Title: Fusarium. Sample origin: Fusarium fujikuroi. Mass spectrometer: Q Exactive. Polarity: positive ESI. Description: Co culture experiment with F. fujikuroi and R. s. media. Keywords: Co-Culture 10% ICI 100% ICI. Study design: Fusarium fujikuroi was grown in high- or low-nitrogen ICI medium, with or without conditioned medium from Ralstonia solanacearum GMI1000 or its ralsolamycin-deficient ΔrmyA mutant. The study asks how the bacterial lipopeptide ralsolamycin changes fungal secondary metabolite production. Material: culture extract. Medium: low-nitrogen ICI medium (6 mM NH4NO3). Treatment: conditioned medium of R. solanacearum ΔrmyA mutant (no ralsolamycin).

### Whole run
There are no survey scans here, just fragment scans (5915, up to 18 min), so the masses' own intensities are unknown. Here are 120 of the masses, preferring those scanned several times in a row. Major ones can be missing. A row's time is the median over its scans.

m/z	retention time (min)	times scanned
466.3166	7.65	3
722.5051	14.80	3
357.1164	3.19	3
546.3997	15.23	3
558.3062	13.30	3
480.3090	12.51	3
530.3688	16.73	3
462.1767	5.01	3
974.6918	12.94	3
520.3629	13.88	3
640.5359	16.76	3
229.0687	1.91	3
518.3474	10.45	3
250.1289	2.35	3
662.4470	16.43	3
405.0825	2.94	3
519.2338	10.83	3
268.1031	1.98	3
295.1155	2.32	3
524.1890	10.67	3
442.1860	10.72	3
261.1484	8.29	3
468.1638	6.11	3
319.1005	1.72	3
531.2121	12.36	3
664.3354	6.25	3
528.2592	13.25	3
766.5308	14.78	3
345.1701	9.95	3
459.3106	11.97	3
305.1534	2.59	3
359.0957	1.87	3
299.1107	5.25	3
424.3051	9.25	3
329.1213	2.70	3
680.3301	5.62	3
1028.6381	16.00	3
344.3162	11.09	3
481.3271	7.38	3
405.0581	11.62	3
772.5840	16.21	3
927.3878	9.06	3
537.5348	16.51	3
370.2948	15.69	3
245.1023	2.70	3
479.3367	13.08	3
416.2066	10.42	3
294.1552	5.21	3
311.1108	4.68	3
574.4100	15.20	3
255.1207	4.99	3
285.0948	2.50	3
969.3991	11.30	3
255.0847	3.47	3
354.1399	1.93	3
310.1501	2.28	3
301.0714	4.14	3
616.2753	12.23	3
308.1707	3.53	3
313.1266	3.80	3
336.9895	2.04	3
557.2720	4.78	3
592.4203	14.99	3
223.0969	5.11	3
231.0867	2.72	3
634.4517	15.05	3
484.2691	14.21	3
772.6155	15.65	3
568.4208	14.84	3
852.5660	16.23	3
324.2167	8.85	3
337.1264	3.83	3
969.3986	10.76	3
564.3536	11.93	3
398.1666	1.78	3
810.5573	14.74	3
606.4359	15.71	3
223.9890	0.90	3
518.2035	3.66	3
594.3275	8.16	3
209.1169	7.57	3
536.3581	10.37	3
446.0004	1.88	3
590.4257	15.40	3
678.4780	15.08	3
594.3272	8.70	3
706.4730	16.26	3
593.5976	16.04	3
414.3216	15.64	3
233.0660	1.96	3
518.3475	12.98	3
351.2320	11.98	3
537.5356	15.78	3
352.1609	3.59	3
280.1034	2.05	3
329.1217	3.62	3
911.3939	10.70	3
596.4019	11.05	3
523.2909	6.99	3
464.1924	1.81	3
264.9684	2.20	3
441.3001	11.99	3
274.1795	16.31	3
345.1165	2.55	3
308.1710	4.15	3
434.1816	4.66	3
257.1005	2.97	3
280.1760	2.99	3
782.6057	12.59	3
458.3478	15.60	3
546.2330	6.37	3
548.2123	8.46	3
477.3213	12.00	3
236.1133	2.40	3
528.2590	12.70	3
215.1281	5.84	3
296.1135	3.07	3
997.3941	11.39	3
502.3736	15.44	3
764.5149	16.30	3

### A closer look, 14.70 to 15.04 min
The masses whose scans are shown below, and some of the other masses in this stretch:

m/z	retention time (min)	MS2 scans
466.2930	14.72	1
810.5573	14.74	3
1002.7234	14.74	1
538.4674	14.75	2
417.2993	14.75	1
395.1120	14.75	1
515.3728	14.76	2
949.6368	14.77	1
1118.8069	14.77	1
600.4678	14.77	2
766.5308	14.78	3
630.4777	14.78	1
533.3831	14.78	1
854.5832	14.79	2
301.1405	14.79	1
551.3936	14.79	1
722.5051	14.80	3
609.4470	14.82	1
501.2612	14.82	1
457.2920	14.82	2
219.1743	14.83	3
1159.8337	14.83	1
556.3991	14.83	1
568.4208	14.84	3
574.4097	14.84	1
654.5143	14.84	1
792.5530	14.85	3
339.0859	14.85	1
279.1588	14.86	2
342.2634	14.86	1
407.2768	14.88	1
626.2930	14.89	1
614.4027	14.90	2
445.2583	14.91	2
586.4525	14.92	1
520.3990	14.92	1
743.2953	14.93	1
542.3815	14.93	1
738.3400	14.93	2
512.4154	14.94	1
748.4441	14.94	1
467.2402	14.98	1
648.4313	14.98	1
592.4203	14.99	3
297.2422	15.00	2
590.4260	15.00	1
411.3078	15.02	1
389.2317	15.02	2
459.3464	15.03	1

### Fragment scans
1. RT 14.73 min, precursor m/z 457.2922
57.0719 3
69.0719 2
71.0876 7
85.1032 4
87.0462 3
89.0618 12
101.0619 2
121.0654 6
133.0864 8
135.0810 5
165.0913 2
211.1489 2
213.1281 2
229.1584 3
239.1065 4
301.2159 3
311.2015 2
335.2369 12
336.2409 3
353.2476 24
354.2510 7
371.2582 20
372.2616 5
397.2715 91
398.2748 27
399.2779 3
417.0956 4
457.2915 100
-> Likely formula C26H42O5 ([M+Na]+, ion C26H42NaO5+).
Annotated peaks: 121.0654 C8H9O+; 135.0810 C9H11O+; 239.1065 C16H15O2+; 397.2715 C24H38NaO3+ (loss of C2H4O2); 457.2915 precursor

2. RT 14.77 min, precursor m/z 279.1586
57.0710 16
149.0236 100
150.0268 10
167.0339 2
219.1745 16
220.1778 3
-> Tentatively Dibutyl phthalate, CCCCOC(=O)c1ccccc1C(=O)OCCCC or a related isomer (C16H22O4, [M+H]+). Likely class: Benzene and substituted derivatives.
Annotated peaks: 57.0710 C4H9+; 149.0236 C8H5O3+ (loss of C8H18O)

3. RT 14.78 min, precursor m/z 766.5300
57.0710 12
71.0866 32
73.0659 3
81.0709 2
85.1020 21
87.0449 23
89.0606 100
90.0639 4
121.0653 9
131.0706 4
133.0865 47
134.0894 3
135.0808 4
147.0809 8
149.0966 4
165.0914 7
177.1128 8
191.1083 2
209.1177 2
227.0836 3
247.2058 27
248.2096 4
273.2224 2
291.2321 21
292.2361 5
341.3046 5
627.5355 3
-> Tentatively CCCCCCCCCc1ccc(OCCOCCOCCOCCOCCOCCOCCOCCOCCOCCOCCOCCO)cc1 or a related isomer (C39H72O13, [M+NH4]+). Likely class: Phenol ethers.
Ranked candidates for C39H72O13 [M+NH4]+: CCCCCCCCCc1ccc(OCCOCCOCCOCCOCCOCCOCCOCCOCCOCCOCCOCCO)cc1 (34%); CCCCCCC(C)(C)c1ccc(OCCOCCOCCOCCOCCOCCOCCOCCOCCOCCOCCOCCO)cc1 (10%); CCC(C)CCC(CC)c1ccc(OCCOCCOCCOCCOCCOCCOCCOCCOCCOCCOCCOCCO)cc1 (6%); CCCCC(CCCC)c1ccc(OCCOCCOCCOCCOCCOCCOCCOCCOCCOCCOCCOCCO)cc1 (3%); not listed (47%)
Annotated peaks: 57.0710 C4H9+; 71.0866 C5H11+; 85.1020 C6H13+; 87.0449 C4H7O2+; 89.0606 C4H9O2+; 121.0653 C8H9O+; 131.0706 C6H11O3+; 133.0865 C6H13O3+; 147.0809 C10H11O+; 165.0914 C10H13O2+; 177.1128 C8H17O4+; 247.2058 C17H27O+; 291.2321 C19H31O2+

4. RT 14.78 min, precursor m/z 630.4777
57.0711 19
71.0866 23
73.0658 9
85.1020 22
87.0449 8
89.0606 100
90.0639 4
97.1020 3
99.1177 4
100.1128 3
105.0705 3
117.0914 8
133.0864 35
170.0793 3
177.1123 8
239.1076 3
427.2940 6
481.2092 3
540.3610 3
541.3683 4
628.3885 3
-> Tentatively CCCCCCCCCCCOCCOCCOCCOCCOCCOCCOCCOCCOCCOCCO or a related isomer (C31H64O11, [M+NH4]+). Likely class: Organooxygen compounds.
Annotated peaks: 57.0711 C4H9+; 71.0866 C5H11+; 73.0658 C4H9O+; 85.1020 C6H13+; 87.0449 C4H7O2+; 89.0606 C4H9O2+; 117.0914 C6H13O2+; 133.0864 C6H13O3+; 177.1123 C8H17O4+

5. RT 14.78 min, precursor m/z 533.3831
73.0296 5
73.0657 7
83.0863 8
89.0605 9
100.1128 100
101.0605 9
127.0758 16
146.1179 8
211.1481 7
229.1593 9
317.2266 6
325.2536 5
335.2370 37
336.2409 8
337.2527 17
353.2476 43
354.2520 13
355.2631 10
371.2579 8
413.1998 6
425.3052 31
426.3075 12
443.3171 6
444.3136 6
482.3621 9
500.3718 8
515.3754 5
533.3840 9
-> The ion is C32H53O6+. Much of the strong signal is not assigned to this ion.

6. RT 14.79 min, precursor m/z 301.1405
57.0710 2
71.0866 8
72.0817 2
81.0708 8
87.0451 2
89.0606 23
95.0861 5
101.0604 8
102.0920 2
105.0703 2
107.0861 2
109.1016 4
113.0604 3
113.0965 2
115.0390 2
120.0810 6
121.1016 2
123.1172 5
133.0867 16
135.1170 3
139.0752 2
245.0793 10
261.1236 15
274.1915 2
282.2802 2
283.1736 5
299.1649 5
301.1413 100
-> Elutes with scan 2, and the two masses fit one molecule, C16H22O4, as [M+H]+ there and [M+Na]+ here. From this scan alone: Mass differences fit C4H8 to 245.0793. By mass alone: 135.1170 C10H15+, 133.0867 C6H13O3+, 123.1172 C9H15+, 121.1016 C9H13+, 120.0810 C8H10N+, 115.0390 C5H7O3+, 113.0965 C7H13O+, 113.0604 C6H9O2+, 109.1016 C8H13+, 107.0861 C8H11+, 105.0703 C8H9+, 102.0920 C5H12NO+, 101.0604 C5H9O2+, 95.0861 C7H11+, 89.0606 C4H9O2+, 81.0708 C6H9+, 72.0817 C4H10N+. No formula scored well. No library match.

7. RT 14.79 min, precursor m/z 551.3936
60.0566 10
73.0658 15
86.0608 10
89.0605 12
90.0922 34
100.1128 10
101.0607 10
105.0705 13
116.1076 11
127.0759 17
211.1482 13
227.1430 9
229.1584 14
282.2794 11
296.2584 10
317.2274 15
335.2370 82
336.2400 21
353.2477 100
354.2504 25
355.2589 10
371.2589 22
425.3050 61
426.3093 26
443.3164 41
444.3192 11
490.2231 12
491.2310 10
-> Ion formula probably C32H55O7+. Another ion of the same compound would help confirm this. Much of the strong signal is not assigned to this ion.

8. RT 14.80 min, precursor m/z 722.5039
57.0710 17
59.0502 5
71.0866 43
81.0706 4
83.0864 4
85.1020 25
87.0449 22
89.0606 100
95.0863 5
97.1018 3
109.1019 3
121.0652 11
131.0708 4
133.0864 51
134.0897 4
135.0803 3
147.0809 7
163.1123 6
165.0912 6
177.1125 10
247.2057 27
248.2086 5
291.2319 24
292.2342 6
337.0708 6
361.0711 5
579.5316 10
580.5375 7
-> Tentatively CCCCCCCCCc1ccc(OCCOCCOCCOCCOCCOCCOCCOCCOCCOCCOCCO)cc1 or a related isomer (C37H68O12, [M+NH4]+). Likely class: Phenol ethers.
Ranked candidates for C37H68O12 [M+NH4]+: CCCCCCCCCc1ccc(OCCOCCOCCOCCOCCOCCOCCOCCOCCOCCOCCO)cc1 (37%); CCCCCCC(C)(C)c1ccc(OCCOCCOCCOCCOCCOCCOCCOCCOCCOCCOCCO)cc1 (11%); CCC(C)CCC(CC)c1ccc(OCCOCCOCCOCCOCCOCCOCCOCCOCCOCCOCCO)cc1 (6%); not listed (46%)
Annotated peaks: 57.0710 C4H9+; 59.0502 C3H7O+; 71.0866 C5H11+; 81.0706 C6H9+; 83.0864 C6H11+; 85.1020 C6H13+; 87.0449 C4H7O2+; 89.0606 C4H9O2+; 95.0863 C7H11+; 121.0652 C8H9O+; 133.0864 C6H13O3+; 147.0809 C10H11O+; 163.1123 C11H15O+; 165.0912 C10H13O2+; 177.1125 C8H17O4+; 247.2057 C17H27O+; 291.2319 C19H31O2+

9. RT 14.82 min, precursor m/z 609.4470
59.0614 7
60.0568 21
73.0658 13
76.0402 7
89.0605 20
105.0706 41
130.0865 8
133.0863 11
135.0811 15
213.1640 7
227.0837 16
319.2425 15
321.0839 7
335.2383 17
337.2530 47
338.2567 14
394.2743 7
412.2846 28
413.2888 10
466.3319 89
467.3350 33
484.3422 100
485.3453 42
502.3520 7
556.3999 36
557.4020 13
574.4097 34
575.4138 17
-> Likely formula C34H57NO7 ([M+NH4]+, ion C34H61N2O7+).
Annotated peaks: 59.0614 C2H7N2+; 73.0658 C4H9O+; 76.0402 C2H6NO2+; 105.0706 C8H9+; 130.0865 C6H12NO2+; 135.0811 C9H11O+; 213.1640 C16H21+; 319.2425 C24H31+; 412.2846 C23H40O6+•; 466.3319 C27H46O6+•; 484.3422 C27H48O7+•; 556.3999 C34H54NO5+ (loss of 2 H2O + NH3)

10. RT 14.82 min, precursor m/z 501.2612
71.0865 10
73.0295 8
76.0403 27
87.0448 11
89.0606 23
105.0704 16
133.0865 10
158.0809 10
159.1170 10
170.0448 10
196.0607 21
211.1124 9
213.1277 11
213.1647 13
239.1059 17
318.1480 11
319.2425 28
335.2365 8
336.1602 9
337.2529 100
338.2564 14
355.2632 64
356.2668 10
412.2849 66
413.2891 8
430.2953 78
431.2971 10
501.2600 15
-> By mass alone: 159.1170 C12H15+, 133.0865 C6H13O3+, 105.0704 C8H9+, 89.0606 C4H9O2+, 87.0448 C4H7O2+, 71.0865 C5H11+. No formula scored well. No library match.

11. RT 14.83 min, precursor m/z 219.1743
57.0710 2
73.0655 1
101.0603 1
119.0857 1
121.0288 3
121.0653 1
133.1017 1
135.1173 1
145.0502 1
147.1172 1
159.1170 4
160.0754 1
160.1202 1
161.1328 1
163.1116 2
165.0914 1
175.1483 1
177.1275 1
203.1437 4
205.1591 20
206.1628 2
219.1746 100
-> The ion is C15H23O+.
Ranked candidates for C15H24O2 [M+H-H2O]+: 2,6-di-tert-butyl-4-methoxyphenol, COc1cc(C(C)(C)C)c(O)c(C(C)(C)C)c1 (12%); 3,5-Di-tert-butyl-4-hydroxybenzyl alcohol, CC(C)(C)c1cc(CO)cc(C(C)(C)C)c1O (10%); not listed (78%)
Annotated peaks: 57.0710 C4H9+ (loss of C11H14O); 73.0655 C4H9O+ (loss of C11H14); 119.0857 C9H11+ (loss of C6H12O); 133.1017 C10H13+ (loss of C5H10O); 135.1173 C10H15+ (loss of C5H8O); 159.1170 C12H15+ (loss of C3H8O); 161.1328 C12H17+ (loss of C3H6O); 163.1116 C11H15O+ (loss of C4H8); 175.1483 C13H19+ (loss of C2H4O); 177.1275 C12H17O+ (loss of C3H6); 203.1437 C14H19O+ (loss of CH4); 205.1591 C14H21O+ (loss of CH2); 219.1746 precursor

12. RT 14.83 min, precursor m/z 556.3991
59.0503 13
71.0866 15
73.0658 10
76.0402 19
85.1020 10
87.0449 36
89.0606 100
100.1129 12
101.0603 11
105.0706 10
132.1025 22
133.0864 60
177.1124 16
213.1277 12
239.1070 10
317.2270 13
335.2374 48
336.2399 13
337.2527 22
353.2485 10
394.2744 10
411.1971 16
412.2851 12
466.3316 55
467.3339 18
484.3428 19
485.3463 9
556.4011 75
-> Elutes with scan 9, and the two masses fit one molecule, C34H57NO7, as [M+NH4]+ there and [M+H-2H2O]+ here. Going by this scan only: By mass alone: 133.0864 C6H13O3+, 132.1025 C6H14NO2+, 105.0706 C8H9+, 101.0603 C5H9O2+, 100.1129 C6H14N+, 89.0606 C4H9O2+, 87.0449 C4H7O2+, 85.1020 C6H13+, 76.0402 C2H6NO2+, 73.0658 C4H9O+. No formula scored well. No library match.

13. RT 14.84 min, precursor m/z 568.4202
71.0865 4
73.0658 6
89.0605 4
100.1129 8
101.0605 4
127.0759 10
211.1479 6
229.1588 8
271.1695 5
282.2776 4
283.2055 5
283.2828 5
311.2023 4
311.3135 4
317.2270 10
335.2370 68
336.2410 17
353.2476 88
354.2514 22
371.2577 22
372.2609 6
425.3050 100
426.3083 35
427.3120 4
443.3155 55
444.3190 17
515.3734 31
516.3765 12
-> Likely formula C32H54O7 ([M+NH4]+, ion C32H58NO7+). Much of the strong signal is not assigned to this ion.

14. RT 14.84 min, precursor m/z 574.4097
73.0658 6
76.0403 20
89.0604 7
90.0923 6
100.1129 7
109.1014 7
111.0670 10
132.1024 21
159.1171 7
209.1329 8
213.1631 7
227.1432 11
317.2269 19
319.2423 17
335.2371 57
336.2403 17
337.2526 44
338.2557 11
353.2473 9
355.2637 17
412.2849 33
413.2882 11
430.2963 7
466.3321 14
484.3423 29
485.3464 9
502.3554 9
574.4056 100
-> Appears at about the same time as scan 9, and the two masses fit one molecule, C34H57NO7, as [M+NH4]+ there and [M+H-H2O]+ here. Without that clue: By mass alone: 159.1171 C12H15+, 132.1024 C6H14NO2+, 111.0670 C4H7N4+, 109.1014 C8H13+, 100.1129 C6H14N+, 90.0923 C4H12NO+, 89.0604 C4H9O2+, 76.0403 C2H6NO2+. No formula scored well. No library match.

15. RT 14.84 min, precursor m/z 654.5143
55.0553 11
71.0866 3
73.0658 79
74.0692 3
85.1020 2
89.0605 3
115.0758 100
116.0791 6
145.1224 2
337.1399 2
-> Ion formula probably C34H72NO10+.
Annotated peaks: 55.0553 C4H7+; 73.0658 C4H9O+; 115.0758 C6H11O2+

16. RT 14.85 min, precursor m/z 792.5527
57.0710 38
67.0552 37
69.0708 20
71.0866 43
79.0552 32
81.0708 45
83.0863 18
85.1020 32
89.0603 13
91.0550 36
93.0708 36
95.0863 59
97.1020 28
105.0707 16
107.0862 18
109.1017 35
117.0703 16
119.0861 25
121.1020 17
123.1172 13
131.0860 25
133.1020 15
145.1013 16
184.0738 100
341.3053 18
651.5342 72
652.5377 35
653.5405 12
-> Ion formula probably C45H79NO8P+. Likely class: Glycerophospholipids.
Annotated peaks: 57.0710 C4H9+; 67.0552 C5H7+; 69.0708 C5H9+; 71.0866 C5H11+; 79.0552 C6H7+; 81.0708 C6H9+; 83.0863 C6H11+; 85.1020 C6H13+; 91.0550 C7H7+; 93.0708 C7H9+; 95.0863 C7H11+; 97.1020 C7H13+; 105.0707 C8H9+; 107.0862 C8H11+; 109.1017 C8H13+; 117.0703 C9H9+; 119.0861 C9H11+; 121.1020 C9H13+; 123.1172 C9H15+; 131.0860 C10H11+; 133.1020 C10H13+; 145.1013 C11H13+; 184.0738 C5H15NO4P+; 341.3053 C21H41O3+

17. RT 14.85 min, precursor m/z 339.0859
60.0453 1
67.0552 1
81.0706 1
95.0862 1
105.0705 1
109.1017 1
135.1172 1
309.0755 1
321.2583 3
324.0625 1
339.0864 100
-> By mass alone: 135.1172 C10H15+, 109.1017 C8H13+, 105.0705 C8H9+, 95.0862 C7H11+, 81.0706 C6H9+, 67.0552 C5H7+, 60.0453 C2H6NO+. No formula scored well. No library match.

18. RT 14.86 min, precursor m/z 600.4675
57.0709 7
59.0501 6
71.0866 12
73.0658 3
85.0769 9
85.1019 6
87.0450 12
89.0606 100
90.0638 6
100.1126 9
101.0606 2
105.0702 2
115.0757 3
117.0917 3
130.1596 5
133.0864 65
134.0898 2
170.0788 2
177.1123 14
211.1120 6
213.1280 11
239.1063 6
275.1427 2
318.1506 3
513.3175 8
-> The ion is C30H66NO10+. Likely class: Organooxygen compounds.
Annotated peaks: 57.0709 C4H9+; 59.0501 C3H7O+; 71.0866 C5H11+; 85.1019 C6H13+; 87.0450 C4H7O2+; 89.0606 C4H9O2+; 133.0864 C6H13O3+; 177.1123 C8H17O4+; 211.1120 C15H15O+; 213.1280 C15H17O+

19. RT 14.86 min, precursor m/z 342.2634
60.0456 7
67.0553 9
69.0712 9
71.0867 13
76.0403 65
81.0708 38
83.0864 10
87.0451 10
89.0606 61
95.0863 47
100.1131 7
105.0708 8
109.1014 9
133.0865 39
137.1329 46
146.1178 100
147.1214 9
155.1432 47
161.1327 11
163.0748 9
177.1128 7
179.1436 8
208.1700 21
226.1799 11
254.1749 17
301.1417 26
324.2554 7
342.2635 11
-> The ion is C19H36NO4+. Likely class: Carboxylic acids and derivatives.
Annotated peaks: 67.0553 C5H7+; 71.0867 C5H11+; 76.0403 C2H6NO2+; 81.0708 C6H9+; 83.0864 C6H11+; 87.0451 C4H7O2+; 95.0863 C7H11+; 100.1131 C6H14N+; 105.0708 C8H9+; 109.1014 C8H13+; 137.1329 C10H17+; 146.1178 C7H16NO2+ (loss of C12H20O2); 155.1432 C10H19O+ (loss of C9H17NO3); 161.1327 C12H17+; 179.1436 C12H19O+ (loss of C7H17NO3); 208.1700 C13H22NO+ (loss of C6H14O3); 254.1749 C14H24NO3+ (loss of C5H12O); 324.2554 C19H34NO3+ (loss of H2O); 342.2635 precursor

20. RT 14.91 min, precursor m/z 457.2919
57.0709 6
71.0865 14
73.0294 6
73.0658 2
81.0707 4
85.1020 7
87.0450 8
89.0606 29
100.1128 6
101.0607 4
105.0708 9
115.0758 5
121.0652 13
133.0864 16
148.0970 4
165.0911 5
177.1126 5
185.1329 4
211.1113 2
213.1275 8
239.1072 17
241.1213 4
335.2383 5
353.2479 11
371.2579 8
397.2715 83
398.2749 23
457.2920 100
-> Likely formula C26H42O5 ([M+Na]+, ion C26H42NaO5+).
Annotated peaks: 57.0709 C4H9+; 71.0865 C5H11+; 73.0294 C3H5O2+; 81.0707 C6H9+; 85.1020 C6H13+; 87.0450 C4H7O2+; 101.0607 C5H9O2+; 105.0708 C8H9+; 115.0758 C6H11O2+; 121.0652 C8H9O+; 165.0911 C10H13O2+; 185.1329 C14H17+; 213.1275 C15H17O+; 239.1072 C16H15O2+; 241.1213 C14H18NaO2+; 335.2383 C24H31O+; 397.2715 C24H38NaO3+ (loss of C2H4O2); 457.2920 precursor

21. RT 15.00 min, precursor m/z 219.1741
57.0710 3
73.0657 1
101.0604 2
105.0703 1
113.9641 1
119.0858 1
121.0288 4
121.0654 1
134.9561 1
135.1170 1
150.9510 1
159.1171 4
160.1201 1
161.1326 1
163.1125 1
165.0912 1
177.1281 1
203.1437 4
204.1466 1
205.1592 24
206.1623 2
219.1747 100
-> The ion is C15H23O+.
Ranked candidates for C15H24O2 [M+H-H2O]+: 2,6-di-tert-butyl-4-methoxyphenol, COc1cc(C(C)(C)C)c(O)c(C(C)(C)C)c1 (12%); 3,5-Di-tert-butyl-4-hydroxybenzyl alcohol, CC(C)(C)c1cc(CO)cc(C(C)(C)C)c1O (10%); not listed (78%)
Annotated peaks: 57.0710 C4H9+ (loss of C11H14O); 73.0657 C4H9O+ (loss of C11H14); 105.0703 C8H9+ (loss of C7H14O); 119.0858 C9H11+ (loss of C6H12O); 121.0654 C8H9O+ (loss of C7H14); 159.1171 C12H15+ (loss of C3H8O); 161.1326 C12H17+ (loss of C3H6O); 163.1125 C11H15O+ (loss of C4H8); 177.1281 C12H17O+ (loss of C3H6); 203.1437 C14H19O+ (loss of CH4); 205.1592 C14H21O+ (loss of CH2); 219.1747 precursor

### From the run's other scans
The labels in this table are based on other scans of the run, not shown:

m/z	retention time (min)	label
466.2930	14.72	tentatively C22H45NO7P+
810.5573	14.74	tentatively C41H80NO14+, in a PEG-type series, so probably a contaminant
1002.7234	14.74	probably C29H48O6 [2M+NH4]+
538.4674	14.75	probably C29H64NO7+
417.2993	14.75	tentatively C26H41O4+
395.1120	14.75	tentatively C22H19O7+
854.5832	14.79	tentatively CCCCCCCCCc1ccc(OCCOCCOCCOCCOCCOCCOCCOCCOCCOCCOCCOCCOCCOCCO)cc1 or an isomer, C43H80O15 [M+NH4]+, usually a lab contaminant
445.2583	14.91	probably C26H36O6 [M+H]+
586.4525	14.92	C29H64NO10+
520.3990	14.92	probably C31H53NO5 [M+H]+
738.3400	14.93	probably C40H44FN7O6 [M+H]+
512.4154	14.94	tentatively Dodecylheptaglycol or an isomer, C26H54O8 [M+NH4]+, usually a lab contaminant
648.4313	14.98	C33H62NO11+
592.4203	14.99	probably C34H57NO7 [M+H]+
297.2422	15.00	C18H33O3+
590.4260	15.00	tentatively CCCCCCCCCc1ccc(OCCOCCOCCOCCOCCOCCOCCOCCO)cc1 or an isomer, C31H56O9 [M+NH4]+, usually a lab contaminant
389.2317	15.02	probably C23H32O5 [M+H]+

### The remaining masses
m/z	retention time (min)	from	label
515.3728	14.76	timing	probably [M+H-2H2O]+ of the molecule that gives 568.4208 (C32H54O7)
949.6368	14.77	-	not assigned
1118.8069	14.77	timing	probably [2M+NH4]+ of the molecule that gives 568.4208 (C32H54O7)
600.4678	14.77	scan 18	C30H66NO10+
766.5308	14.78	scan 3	tentatively CCCCCCCCCc1ccc(OCCOCCOCCOCCOCCOCCOCCOCCOCCOCCOCCOCCO)cc1 or an isomer, C39H72O13 [M+NH4]+, usually a lab contaminant
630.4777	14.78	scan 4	tentatively CCCCCCCCCCCOCCOCCOCCOCCOCCOCCOCCOCCOCCOCCO or an isomer, C31H64O11 [M+NH4]+, usually a lab contaminant
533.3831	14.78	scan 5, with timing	probably [M+H-H2O]+ of the molecule that gives 568.4208 (C32H54O7)
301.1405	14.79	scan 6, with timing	probably [M+Na]+ of the molecule that gives 279.1588 (tentatively Dibutyl phthalate or an isomer), usually a lab contaminant
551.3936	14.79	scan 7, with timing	probably [M+H]+ of the molecule that gives 568.4208 (C32H54O7)
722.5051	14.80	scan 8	tentatively CCCCCCCCCc1ccc(OCCOCCOCCOCCOCCOCCOCCOCCOCCOCCOCCO)cc1 or an isomer, C37H68O12 [M+NH4]+, usually a lab contaminant
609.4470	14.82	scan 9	probably C34H57NO7 [M+NH4]+
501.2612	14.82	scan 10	not assigned
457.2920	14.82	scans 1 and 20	probably C26H42O5 [M+Na]+
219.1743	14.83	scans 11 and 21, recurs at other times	C15H23O+ (perhaps background, or a peak's tail)
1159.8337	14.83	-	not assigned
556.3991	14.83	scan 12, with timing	probably [M+H-2H2O]+ of the molecule that gives 609.4470 (C34H57NO7)
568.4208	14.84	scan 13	probably C32H54O7 [M+NH4]+ (the spectrum may be mixed)
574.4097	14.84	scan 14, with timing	probably [M+H-H2O]+ of the molecule that gives 609.4470 (C34H57NO7)
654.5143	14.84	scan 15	tentatively C34H72NO10+
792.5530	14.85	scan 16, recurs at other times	tentatively C45H79NO8P+ (perhaps background, or a peak's tail)
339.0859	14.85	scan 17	not assigned
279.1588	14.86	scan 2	tentatively Dibutyl phthalate or an isomer, C16H22O4 [M+H]+, usually a lab contaminant
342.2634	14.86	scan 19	C19H36NO4+
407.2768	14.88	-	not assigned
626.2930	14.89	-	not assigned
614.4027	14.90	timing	probably [M+Na]+ of the molecule that gives 609.4470 (C34H57NO7)
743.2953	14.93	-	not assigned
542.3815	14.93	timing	probably [M+Na]+ of the molecule that gives 520.3990 (C31H53NO5)
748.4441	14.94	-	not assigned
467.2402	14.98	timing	probably [M+Na]+ of the molecule that gives 445.2583 (C26H36O6)
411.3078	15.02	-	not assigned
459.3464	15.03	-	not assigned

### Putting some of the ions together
- At 14.82 min, 4 masses probably come from one molecule, C34H57NO7: 609.4470 [M+NH4]+, 614.4027 [M+Na]+, 574.4097 [M+H-H2O]+ and 556.3991 [M+H-2H2O]+.
- At 14.84 min, 5 masses probably come from one molecule, C32H54O7: 568.4208 [M+NH4]+, 551.3936 [M+H]+, 533.3831 [M+H-H2O]+, 515.3728 [M+H-2H2O]+ and 1118.8069 [2M+NH4]+.
- At 14.86 min, 2 masses probably come from one molecule, tentatively Dibutyl phthalate or an isomer (C16H22O4), usually a lab contaminant: 279.1588 [M+H]+ and 301.1405 [M+Na]+.
- At 14.91 min, 2 masses probably come from one molecule, C26H36O6: 445.2583 [M+H]+ and 467.2402 [M+Na]+.
- At 14.92 min, 2 masses probably come from one molecule, C31H53NO5: 520.3990 [M+H]+ and 542.3815 [M+Na]+.